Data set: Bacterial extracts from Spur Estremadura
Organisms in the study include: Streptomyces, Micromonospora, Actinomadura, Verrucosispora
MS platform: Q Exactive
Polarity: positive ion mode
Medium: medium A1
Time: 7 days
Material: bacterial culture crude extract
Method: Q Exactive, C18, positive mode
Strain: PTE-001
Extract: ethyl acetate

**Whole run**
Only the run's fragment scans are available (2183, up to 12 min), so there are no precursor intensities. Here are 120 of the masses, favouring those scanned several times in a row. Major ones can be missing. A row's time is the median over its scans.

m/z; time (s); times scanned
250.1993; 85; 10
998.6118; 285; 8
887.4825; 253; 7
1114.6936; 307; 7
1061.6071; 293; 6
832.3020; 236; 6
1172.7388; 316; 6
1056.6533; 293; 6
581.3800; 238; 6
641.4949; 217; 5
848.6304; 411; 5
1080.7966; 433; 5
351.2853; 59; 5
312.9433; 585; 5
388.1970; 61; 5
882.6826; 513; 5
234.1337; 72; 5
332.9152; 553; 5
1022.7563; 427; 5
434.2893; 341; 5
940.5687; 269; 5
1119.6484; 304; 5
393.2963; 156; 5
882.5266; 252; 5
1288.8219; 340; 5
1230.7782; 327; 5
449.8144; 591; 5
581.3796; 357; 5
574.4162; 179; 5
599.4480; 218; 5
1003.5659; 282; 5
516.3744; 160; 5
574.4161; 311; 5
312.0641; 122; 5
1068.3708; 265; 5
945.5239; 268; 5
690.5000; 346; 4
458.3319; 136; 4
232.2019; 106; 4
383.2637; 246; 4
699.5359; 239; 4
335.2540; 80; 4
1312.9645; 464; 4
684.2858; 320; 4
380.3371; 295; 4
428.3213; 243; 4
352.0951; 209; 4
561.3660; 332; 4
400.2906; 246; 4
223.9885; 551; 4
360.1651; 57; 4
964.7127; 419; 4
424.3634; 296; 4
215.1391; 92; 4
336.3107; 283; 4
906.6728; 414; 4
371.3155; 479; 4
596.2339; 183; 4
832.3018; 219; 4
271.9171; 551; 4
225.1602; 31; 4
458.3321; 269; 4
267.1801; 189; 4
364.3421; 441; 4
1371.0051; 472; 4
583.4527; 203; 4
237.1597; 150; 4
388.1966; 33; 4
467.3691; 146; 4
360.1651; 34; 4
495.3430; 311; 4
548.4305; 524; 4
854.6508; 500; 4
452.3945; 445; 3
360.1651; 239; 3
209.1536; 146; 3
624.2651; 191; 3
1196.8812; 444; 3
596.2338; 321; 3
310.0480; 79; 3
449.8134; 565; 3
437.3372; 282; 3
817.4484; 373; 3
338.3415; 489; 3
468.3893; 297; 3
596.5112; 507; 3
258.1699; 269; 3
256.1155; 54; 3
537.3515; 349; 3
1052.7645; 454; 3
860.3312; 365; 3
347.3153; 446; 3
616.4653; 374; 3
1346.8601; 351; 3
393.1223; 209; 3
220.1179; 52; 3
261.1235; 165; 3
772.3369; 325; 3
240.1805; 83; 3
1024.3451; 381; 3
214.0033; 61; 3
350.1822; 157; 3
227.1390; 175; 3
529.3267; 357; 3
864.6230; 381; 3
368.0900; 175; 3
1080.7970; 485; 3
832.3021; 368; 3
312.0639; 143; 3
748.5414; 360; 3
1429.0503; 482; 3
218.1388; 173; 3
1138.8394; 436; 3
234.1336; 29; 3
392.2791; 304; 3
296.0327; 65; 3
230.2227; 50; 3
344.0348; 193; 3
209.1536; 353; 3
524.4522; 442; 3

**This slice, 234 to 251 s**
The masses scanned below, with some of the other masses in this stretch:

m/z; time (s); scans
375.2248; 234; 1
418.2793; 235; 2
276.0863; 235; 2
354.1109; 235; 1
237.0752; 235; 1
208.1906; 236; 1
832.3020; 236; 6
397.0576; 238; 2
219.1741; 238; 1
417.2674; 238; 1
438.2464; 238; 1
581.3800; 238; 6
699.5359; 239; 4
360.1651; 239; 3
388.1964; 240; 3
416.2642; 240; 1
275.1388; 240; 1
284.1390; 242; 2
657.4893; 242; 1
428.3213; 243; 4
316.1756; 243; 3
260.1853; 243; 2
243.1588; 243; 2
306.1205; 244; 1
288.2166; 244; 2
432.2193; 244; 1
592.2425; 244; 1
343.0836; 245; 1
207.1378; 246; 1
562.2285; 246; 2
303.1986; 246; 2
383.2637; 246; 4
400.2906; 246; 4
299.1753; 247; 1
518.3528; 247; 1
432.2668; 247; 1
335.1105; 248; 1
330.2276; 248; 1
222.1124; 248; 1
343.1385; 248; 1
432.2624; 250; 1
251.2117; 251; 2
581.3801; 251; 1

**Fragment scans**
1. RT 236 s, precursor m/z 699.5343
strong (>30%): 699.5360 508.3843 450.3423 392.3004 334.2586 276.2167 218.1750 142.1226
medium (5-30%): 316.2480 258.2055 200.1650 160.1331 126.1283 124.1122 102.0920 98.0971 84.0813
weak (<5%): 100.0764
Small ions: 160.1331 C8H18NO2+, 142.1226 C8H16NO+, 124.1122 C8H14N+, 84.0813 C5H10N+. Formula: undetermined. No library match.

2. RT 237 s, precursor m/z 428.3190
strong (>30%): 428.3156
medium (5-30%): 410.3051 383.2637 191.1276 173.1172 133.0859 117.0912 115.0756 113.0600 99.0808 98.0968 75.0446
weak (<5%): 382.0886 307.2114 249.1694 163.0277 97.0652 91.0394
Small ions: 173.1172 C9H17O3+, 133.0859 C6H13O3+, 117.0912 C6H13O2+, 115.0756 C6H11O2+, 113.0600 C6H9O2+, 99.0808 C6H11O+, 98.0968 C6H12N+, 97.0652 C6H9O+, 91.0394 C3H7O3+. Formula: undetermined. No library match.

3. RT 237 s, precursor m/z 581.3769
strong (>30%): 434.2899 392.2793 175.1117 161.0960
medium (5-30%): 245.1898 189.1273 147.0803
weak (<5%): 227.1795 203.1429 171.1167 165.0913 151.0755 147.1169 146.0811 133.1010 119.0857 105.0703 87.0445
Candidate ion formulas, none certain: C29H54N2NaO8+, score 0.25. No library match.

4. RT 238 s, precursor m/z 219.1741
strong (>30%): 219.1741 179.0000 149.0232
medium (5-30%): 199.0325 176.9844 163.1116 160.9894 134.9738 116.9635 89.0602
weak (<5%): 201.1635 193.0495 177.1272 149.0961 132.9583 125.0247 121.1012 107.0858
Tentative composition C15H23O+. Some main peaks are unassigned, so the spectrum may be mixed.

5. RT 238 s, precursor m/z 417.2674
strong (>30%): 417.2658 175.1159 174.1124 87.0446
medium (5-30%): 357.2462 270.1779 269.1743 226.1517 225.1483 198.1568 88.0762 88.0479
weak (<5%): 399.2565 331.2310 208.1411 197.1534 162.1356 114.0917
Ion C21H38NO7+, likely [M+H]+ of C21H37NO7; structure open. The selected precursor is its M+1 isotope peak.

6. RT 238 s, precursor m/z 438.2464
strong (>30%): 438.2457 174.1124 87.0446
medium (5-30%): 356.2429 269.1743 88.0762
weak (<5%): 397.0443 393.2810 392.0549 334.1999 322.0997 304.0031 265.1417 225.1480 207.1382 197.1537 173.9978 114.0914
The ion is C18H41KNO8+. This ion alone may not settle the call.
Assigned peaks:
87.0446 C4H7O2+
88.0762 C4H10NO+
114.0914 C6H12NO+
174.1124 C8H16NO3+
269.1743 C15H25O4+
438.2457 precursor

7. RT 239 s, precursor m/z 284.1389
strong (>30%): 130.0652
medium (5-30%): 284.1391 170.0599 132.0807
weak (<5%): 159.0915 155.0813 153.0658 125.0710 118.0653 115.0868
[M+H]+ of cyclo(L-Trp-L-Pro) (C16H17N3O2); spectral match. O=C1NC(Cc2c[nH]c3ccccc23)C(=O)N2CCCC12 No standard was run, so an isomer is possible. Class: Carboxylic acids and derivatives.
Assigned peaks:
115.0868 C5H11N2O+
125.0710 C6H9N2O+
130.0652 C9H8N+ indolylmethyl (quinolinium)
132.0807 C9H10N+ (*Cc1c[nH]c2ccccc12)
153.0658 C7H9N2O2+ (*C1NC(=O)C2CCCN2C1=O)
155.0813 C7H11N2O2+ (*C1NC(=O)C2CCCN2C1=O)
159.0915 C10H11N2+ tryptophan immonium
170.0599 C11H8NO+
284.1391 precursor

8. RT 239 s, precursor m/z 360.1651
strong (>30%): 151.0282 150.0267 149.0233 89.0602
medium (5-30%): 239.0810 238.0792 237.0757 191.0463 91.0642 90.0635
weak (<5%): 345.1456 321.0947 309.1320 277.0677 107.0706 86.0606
Tentative composition C16H26NO8+.

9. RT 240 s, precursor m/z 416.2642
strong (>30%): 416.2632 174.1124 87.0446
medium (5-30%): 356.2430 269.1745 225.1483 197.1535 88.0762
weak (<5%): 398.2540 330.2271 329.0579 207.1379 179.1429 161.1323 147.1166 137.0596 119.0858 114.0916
Ion C21H38NO7+, likely [M+H]+ of C21H37NO7; structure open.
Assigned peaks:
87.0446 C4H7O2+
88.0762 C4H10NO+
174.1124 C8H16NO3+
197.1535 C12H21O2+
225.1483 C13H21O3+
269.1745 C15H25O4+
356.2430 C19H34NO5+ (loss of C2H4O2)
416.2632 precursor

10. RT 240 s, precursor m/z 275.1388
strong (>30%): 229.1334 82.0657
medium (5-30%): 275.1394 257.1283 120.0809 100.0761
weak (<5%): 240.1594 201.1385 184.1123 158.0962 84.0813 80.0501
Ion C15H19N2O3+, likely [M+H]+ of C15H18N2O3; structure open. Class: Carboxylic acids and derivatives.
Assigned peaks:
82.0657 C5H8N+
100.0761 C5H10NO+
120.0809 C8H10N+
229.1334 C14H17N2O+ (loss of CH2O2)
257.1283 C15H17N2O2+ (loss of H2O)
275.1394 precursor

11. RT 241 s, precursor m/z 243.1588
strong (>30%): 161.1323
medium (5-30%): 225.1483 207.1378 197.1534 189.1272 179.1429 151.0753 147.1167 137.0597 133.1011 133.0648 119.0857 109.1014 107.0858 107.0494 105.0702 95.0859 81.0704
The ion is C13H23O4+.
Assigned peaks:
81.0704 C6H9+
95.0859 C7H11+
105.0702 C8H9+
107.0494 C7H7O+
107.0858 C8H11+
109.1014 C8H13+
119.0857 C9H11+
133.0648 C9H9O+
133.1011 C10H13+
147.1167 C11H15+
161.1323 C12H17+
179.1429 C12H19O+ (loss of CH2O2 + H2O)
189.1272 C13H17O+ (loss of 3 H2O)
197.1534 C12H21O2+ (loss of CH2O2)
207.1378 C13H19O2+ (loss of 2 H2O)
225.1483 C13H21O3+ (loss of H2O)

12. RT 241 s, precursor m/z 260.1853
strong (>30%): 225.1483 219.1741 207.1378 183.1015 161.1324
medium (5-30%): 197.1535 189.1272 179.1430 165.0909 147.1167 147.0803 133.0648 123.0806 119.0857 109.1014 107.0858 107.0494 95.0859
The ion is C13H26NO4+.
Assigned peaks:
95.0859 C7H11+
107.0494 C7H7O+
107.0858 C8H11+
109.1014 C8H13+
119.0857 C9H11+
123.0806 C8H11O+
133.0648 C9H9O+
147.0803 C10H11O+
147.1167 C11H15+
161.1324 C12H17+
165.0909 C10H13O2+
179.1430 C12H19O+
183.1015 C10H15O3+
189.1272 C13H17O+
197.1535 C12H21O2+ (loss of CH5NO2)
207.1378 C13H19O2+ (loss of 2 H2O + NH3)
225.1483 C13H21O3+ (loss of H2O + NH3)

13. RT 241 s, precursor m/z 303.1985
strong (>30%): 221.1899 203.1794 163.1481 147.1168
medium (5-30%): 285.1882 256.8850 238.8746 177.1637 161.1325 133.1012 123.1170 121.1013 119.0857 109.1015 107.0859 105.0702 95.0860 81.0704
Mass differences fit H2O to 285.1882. Candidate ion formulas, none certain: C16H31O3S+, score 0.90. Under C16H31O3S+: peaks explained: 285.1882 C16H29O2S+, 221.1899 C15H25O+, 203.1794 C15H23+, 177.1637 C13H21+, 163.1481 C12H19+, 161.1325 C12H17+, 147.1168 C11H15+, 133.1012 C10H13+, 123.1170 C9H15+, 121.1013 C9H13+, 119.0857 C9H11+, 109.1015 C8H13+, 107.0859 C8H11+, 105.0702 C8H9+, 95.0860 C7H11+, 81.0704 C6H9+. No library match.

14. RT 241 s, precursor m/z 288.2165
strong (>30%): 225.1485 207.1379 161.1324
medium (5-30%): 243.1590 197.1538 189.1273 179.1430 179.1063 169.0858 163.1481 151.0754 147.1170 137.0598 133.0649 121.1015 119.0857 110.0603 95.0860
Ion C15H30NO4+, likely [M+NH4]+ of C15H26O4; structure open.
Assigned peaks:
95.0860 C7H11+
119.0857 C9H11+
121.1015 C9H13+
133.0649 C9H9O+
137.0598 C8H9O2+
147.1170 C11H15+
151.0754 C9H11O2+
161.1324 C12H17+
163.1481 C12H19+
179.1430 C12H19O+
189.1273 C13H17O+
197.1538 C12H21O2+ (loss of C3H9NO2)
207.1379 C13H19O2+
225.1485 C13H21O3+
243.1590 C13H23O4+ (loss of C2H7N)

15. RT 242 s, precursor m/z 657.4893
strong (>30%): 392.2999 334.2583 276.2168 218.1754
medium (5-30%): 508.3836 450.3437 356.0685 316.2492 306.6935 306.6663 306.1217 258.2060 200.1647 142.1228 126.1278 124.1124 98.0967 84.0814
Small ions: 142.1228 C8H16NO+, 126.1278 C8H16N+, 124.1124 C8H14N+, 98.0967 C6H12N+. Formula: undetermined. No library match.

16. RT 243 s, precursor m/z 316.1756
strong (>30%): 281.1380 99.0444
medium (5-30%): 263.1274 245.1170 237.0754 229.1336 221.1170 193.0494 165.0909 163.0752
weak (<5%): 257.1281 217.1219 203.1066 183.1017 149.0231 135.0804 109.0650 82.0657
Ion C15H26NO6+, likely [M+NH4]+ of C15H22O6; structure open.
Assigned peaks:
99.0444 C5H7O2+
163.0752 C10H11O2+
165.0909 C10H13O2+
203.1066 C13H15O2+
221.1170 C13H17O3+
245.1170 C15H17O3+
263.1274 C15H19O4+ (loss of 2 H2O + NH3)
281.1380 C15H21O5+ (loss of H2O + NH3)

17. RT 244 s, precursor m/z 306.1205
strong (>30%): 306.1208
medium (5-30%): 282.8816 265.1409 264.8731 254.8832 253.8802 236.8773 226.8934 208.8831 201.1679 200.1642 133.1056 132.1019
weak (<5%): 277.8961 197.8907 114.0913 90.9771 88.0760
Elutes with scan 7, and the two masses fit one molecule, C16H17N3O2, as [M+H]+ there and [M+Na]+ here. That would make the ion C16H17N3NaO2+.

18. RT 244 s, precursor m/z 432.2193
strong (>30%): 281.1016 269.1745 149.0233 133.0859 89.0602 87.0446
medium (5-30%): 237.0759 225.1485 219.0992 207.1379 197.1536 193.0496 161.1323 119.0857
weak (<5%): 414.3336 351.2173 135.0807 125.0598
Small ions: 161.1323 C12H17+, 133.0859 C6H13O3+, 119.0857 C9H11+, 89.0602 C4H9O2+. Formula: undetermined. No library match.

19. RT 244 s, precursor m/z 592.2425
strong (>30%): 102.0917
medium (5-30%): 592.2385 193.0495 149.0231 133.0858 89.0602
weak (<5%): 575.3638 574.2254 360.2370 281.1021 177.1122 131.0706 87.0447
Small ions: 133.0858 C6H13O3+, 102.0917 C5H12NO+, 89.0602 C4H9O2+. Candidate ion formulas, none certain: C22H42NO17+, score 0.33; C26H44NO10P2+, score 0.28. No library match.

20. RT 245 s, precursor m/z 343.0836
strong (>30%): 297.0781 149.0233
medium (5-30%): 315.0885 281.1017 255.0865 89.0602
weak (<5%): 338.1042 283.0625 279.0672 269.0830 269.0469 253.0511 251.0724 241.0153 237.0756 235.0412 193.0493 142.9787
Mass differences fit CO to 315.0885, CH2O2 to 297.0781. Small ions: 89.0602 C4H9O2+. Formula: undetermined. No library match.

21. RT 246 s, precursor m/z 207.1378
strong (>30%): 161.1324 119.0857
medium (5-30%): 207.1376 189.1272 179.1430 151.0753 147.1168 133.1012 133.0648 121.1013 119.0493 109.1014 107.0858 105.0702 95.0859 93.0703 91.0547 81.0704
The ion is C13H19O2+.
Assigned peaks:
81.0704 C6H9+
91.0547 C7H7+
93.0703 C7H9+
95.0859 C7H11+
105.0702 C8H9+
107.0858 C8H11+
109.1014 C8H13+ (loss of C5H6O2)
119.0493 C8H7O+ (loss of C5H12O)
119.0857 C9H11+ (loss of C4H8O2)
121.1013 C9H13+ (loss of C4H6O2)
133.0648 C9H9O+ (loss of C4H10O)
133.1012 C10H13+ (loss of C3H6O2)
147.1168 C11H15+ (loss of C2H4O2)
151.0753 C9H11O2+ (loss of C4H8)
161.1324 C12H17+ (loss of CH2O2)
179.1430 C12H19O+ (loss of CO)
189.1272 C13H17O+ (loss of H2O)
207.1376 precursor

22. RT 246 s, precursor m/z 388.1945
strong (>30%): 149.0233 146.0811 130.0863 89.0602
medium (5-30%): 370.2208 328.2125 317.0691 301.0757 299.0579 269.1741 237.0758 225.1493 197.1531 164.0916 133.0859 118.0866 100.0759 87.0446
Small ions: 164.0916 C6H14NO4+, 146.0811 C6H12NO3+, 133.0859 C6H13O3+, 130.0863 C6H12NO2+, 118.0866 C5H12NO2+, 100.0759 C5H10NO+, 89.0602 C4H9O2+. Formula: undetermined. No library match.

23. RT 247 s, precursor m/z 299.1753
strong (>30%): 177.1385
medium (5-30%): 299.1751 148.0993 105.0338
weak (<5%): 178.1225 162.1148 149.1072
The ion is C18H23N2O2+.
Assigned peaks:
105.0338 C7H5O+
177.1385 C11H17N2+
299.1751 precursor

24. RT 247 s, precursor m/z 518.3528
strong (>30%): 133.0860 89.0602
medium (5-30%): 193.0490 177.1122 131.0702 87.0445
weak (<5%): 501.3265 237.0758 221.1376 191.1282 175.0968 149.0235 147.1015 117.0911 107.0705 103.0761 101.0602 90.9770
Ion C23H52NO11+, likely [M+NH4]+ of C23H48O11; structure open. Class: Organooxygen compounds.
Assigned peaks:
87.0445 C4H7O2+
89.0602 C4H9O2+
103.0761 C5H11O2+
131.0702 C6H11O3+
133.0860 C6H13O3+
147.1015 C7H15O3+
149.0235 C8H5O3+
177.1122 C8H17O4+
193.0490 C10H9O4+

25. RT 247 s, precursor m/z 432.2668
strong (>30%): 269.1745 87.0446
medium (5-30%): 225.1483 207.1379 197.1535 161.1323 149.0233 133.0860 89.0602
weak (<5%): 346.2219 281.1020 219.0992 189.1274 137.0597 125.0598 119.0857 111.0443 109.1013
Small ions: 161.1323 C12H17+, 133.0860 C6H13O3+, 89.0602 C4H9O2+, 87.0446 C4H7O2+. Formula: undetermined. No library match.

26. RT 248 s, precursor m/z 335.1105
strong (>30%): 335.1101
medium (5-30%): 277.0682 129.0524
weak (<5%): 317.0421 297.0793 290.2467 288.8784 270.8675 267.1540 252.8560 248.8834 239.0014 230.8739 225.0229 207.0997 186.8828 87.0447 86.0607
Ion C15H20NaO7+, likely [M+Na]+ of C15H20O7; structure open. A better scan would help confirm this.
Assigned peaks:
87.0447 C4H7O2+
129.0524 C4H10NaO3+
207.0997 C10H16NaO3+
277.0682 C12H14NaO6+ (loss of C3H6O)
335.1101 precursor

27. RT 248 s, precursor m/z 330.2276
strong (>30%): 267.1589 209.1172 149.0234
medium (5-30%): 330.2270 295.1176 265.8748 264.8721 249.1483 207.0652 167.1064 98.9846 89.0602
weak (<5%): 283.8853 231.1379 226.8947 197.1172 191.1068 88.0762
Tentative composition C17H32NO5+.
Assigned peaks:
88.0762 C4H10NO+
149.0234 C8H5O3+
167.1064 C10H15O2+
197.1172 C11H17O3+
231.1379 C15H19O2+
249.1483 C15H21O3+
267.1589 C15H23O4+
330.2270 precursor

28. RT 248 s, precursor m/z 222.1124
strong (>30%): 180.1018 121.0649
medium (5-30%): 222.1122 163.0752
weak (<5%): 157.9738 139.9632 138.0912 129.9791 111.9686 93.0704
Ion C12H16NO3+, likely [M+H]+ of C12H15NO3; structure open.
Assigned peaks:
121.0649 C8H9O+
163.0752 C10H11O2+ (loss of C2H5NO)
180.1018 C10H14NO2+ (loss of C2H2O)
222.1122 precursor
Structure candidates for C12H15NO3 [M+H]+, most likely first:
N,O-Diacetyltyramine, CC(=O)NCCc1ccc(OC(C)=O)cc1, p=0.43
none of these, p=0.57

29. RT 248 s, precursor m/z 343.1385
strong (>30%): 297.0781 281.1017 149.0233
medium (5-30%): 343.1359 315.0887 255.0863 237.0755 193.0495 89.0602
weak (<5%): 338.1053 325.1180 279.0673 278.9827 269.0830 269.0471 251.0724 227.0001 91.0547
The ion is C16H23O8+. Class: Benzene and substituted derivatives.
Assigned peaks:
89.0602 C4H9O2+
149.0233 C8H5O3+
193.0495 C10H9O4+
237.0755 C12H13O5+
255.0863 C12H15O6+ (loss of C4H8O2)
281.1017 C14H17O6+ (loss of C2H6O2)
343.1359 precursor

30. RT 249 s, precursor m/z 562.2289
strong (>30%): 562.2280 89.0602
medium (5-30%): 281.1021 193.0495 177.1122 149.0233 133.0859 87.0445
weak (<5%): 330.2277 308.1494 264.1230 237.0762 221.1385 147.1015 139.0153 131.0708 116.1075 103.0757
Small ions: 133.0859 C6H13O3+, 89.0602 C4H9O2+, 87.0445 C4H7O2+. Candidate ion formulas, none certain: C28H36NO11+, score 0.46. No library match.

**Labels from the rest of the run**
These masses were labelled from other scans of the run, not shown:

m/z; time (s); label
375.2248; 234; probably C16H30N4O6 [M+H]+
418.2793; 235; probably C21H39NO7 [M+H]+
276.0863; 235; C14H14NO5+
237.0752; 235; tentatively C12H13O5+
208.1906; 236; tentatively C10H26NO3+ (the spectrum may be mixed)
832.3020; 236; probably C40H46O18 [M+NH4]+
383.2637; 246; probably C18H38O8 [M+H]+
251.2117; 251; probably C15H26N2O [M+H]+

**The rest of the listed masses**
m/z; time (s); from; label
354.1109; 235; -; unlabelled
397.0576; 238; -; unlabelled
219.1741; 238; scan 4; tentatively C15H23O+ (the spectrum may be mixed)
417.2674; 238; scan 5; perhaps an isotope peak of C21H38NO7+
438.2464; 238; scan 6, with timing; probably C18H41KNO8+, though it may just be [M+Na]+ of the molecule that gives 416.2642 (C21H37NO7)
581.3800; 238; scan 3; unlabelled
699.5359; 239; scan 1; unlabelled
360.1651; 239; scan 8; tentatively C16H26NO8+
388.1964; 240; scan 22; unlabelled
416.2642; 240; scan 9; probably C21H37NO7 [M+H]+
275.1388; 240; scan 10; probably C15H18N2O3 [M+H]+
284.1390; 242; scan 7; putatively cyclo(L-Trp-L-Pro), C16H17N3O2 [M+H]+
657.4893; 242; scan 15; unlabelled
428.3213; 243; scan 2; unlabelled
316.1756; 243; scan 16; probably C15H22O6 [M+NH4]+
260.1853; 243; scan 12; C13H26NO4+
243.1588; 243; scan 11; C13H23O4+
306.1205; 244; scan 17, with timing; probably [M+Na]+ of the molecule that gives 284.1390 (putatively cyclo(L-Trp-L-Pro))
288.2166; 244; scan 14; probably C15H26O4 [M+NH4]+
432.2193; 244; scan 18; unlabelled
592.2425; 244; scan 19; unlabelled
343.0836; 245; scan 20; unlabelled
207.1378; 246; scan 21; C13H19O2+
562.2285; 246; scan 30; unlabelled
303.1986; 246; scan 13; unlabelled
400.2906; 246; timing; probably [M+NH4]+ of the molecule that gives 383.2637 (C18H38O8)
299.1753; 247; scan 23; C18H23N2O2+
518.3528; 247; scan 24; probably C23H48O11 [M+NH4]+
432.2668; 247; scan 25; unlabelled
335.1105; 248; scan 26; probably C15H20O7 [M+Na]+
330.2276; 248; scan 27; tentatively C17H32NO5+
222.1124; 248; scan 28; probably C12H15NO3 [M+H]+
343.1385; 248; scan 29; C16H23O8+
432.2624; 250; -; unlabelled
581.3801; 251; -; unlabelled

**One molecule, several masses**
- At 242 s, 2 masses probably come from one molecule, putatively cyclo(L-Trp-L-Pro) (C16H17N3O2): 284.1390 [M+H]+ and 306.1205 [M+Na]+.
- At 246 s, 2 masses probably come from one molecule, C18H38O8: 383.2637 [M+H]+ and 400.2906 [M+NH4]+.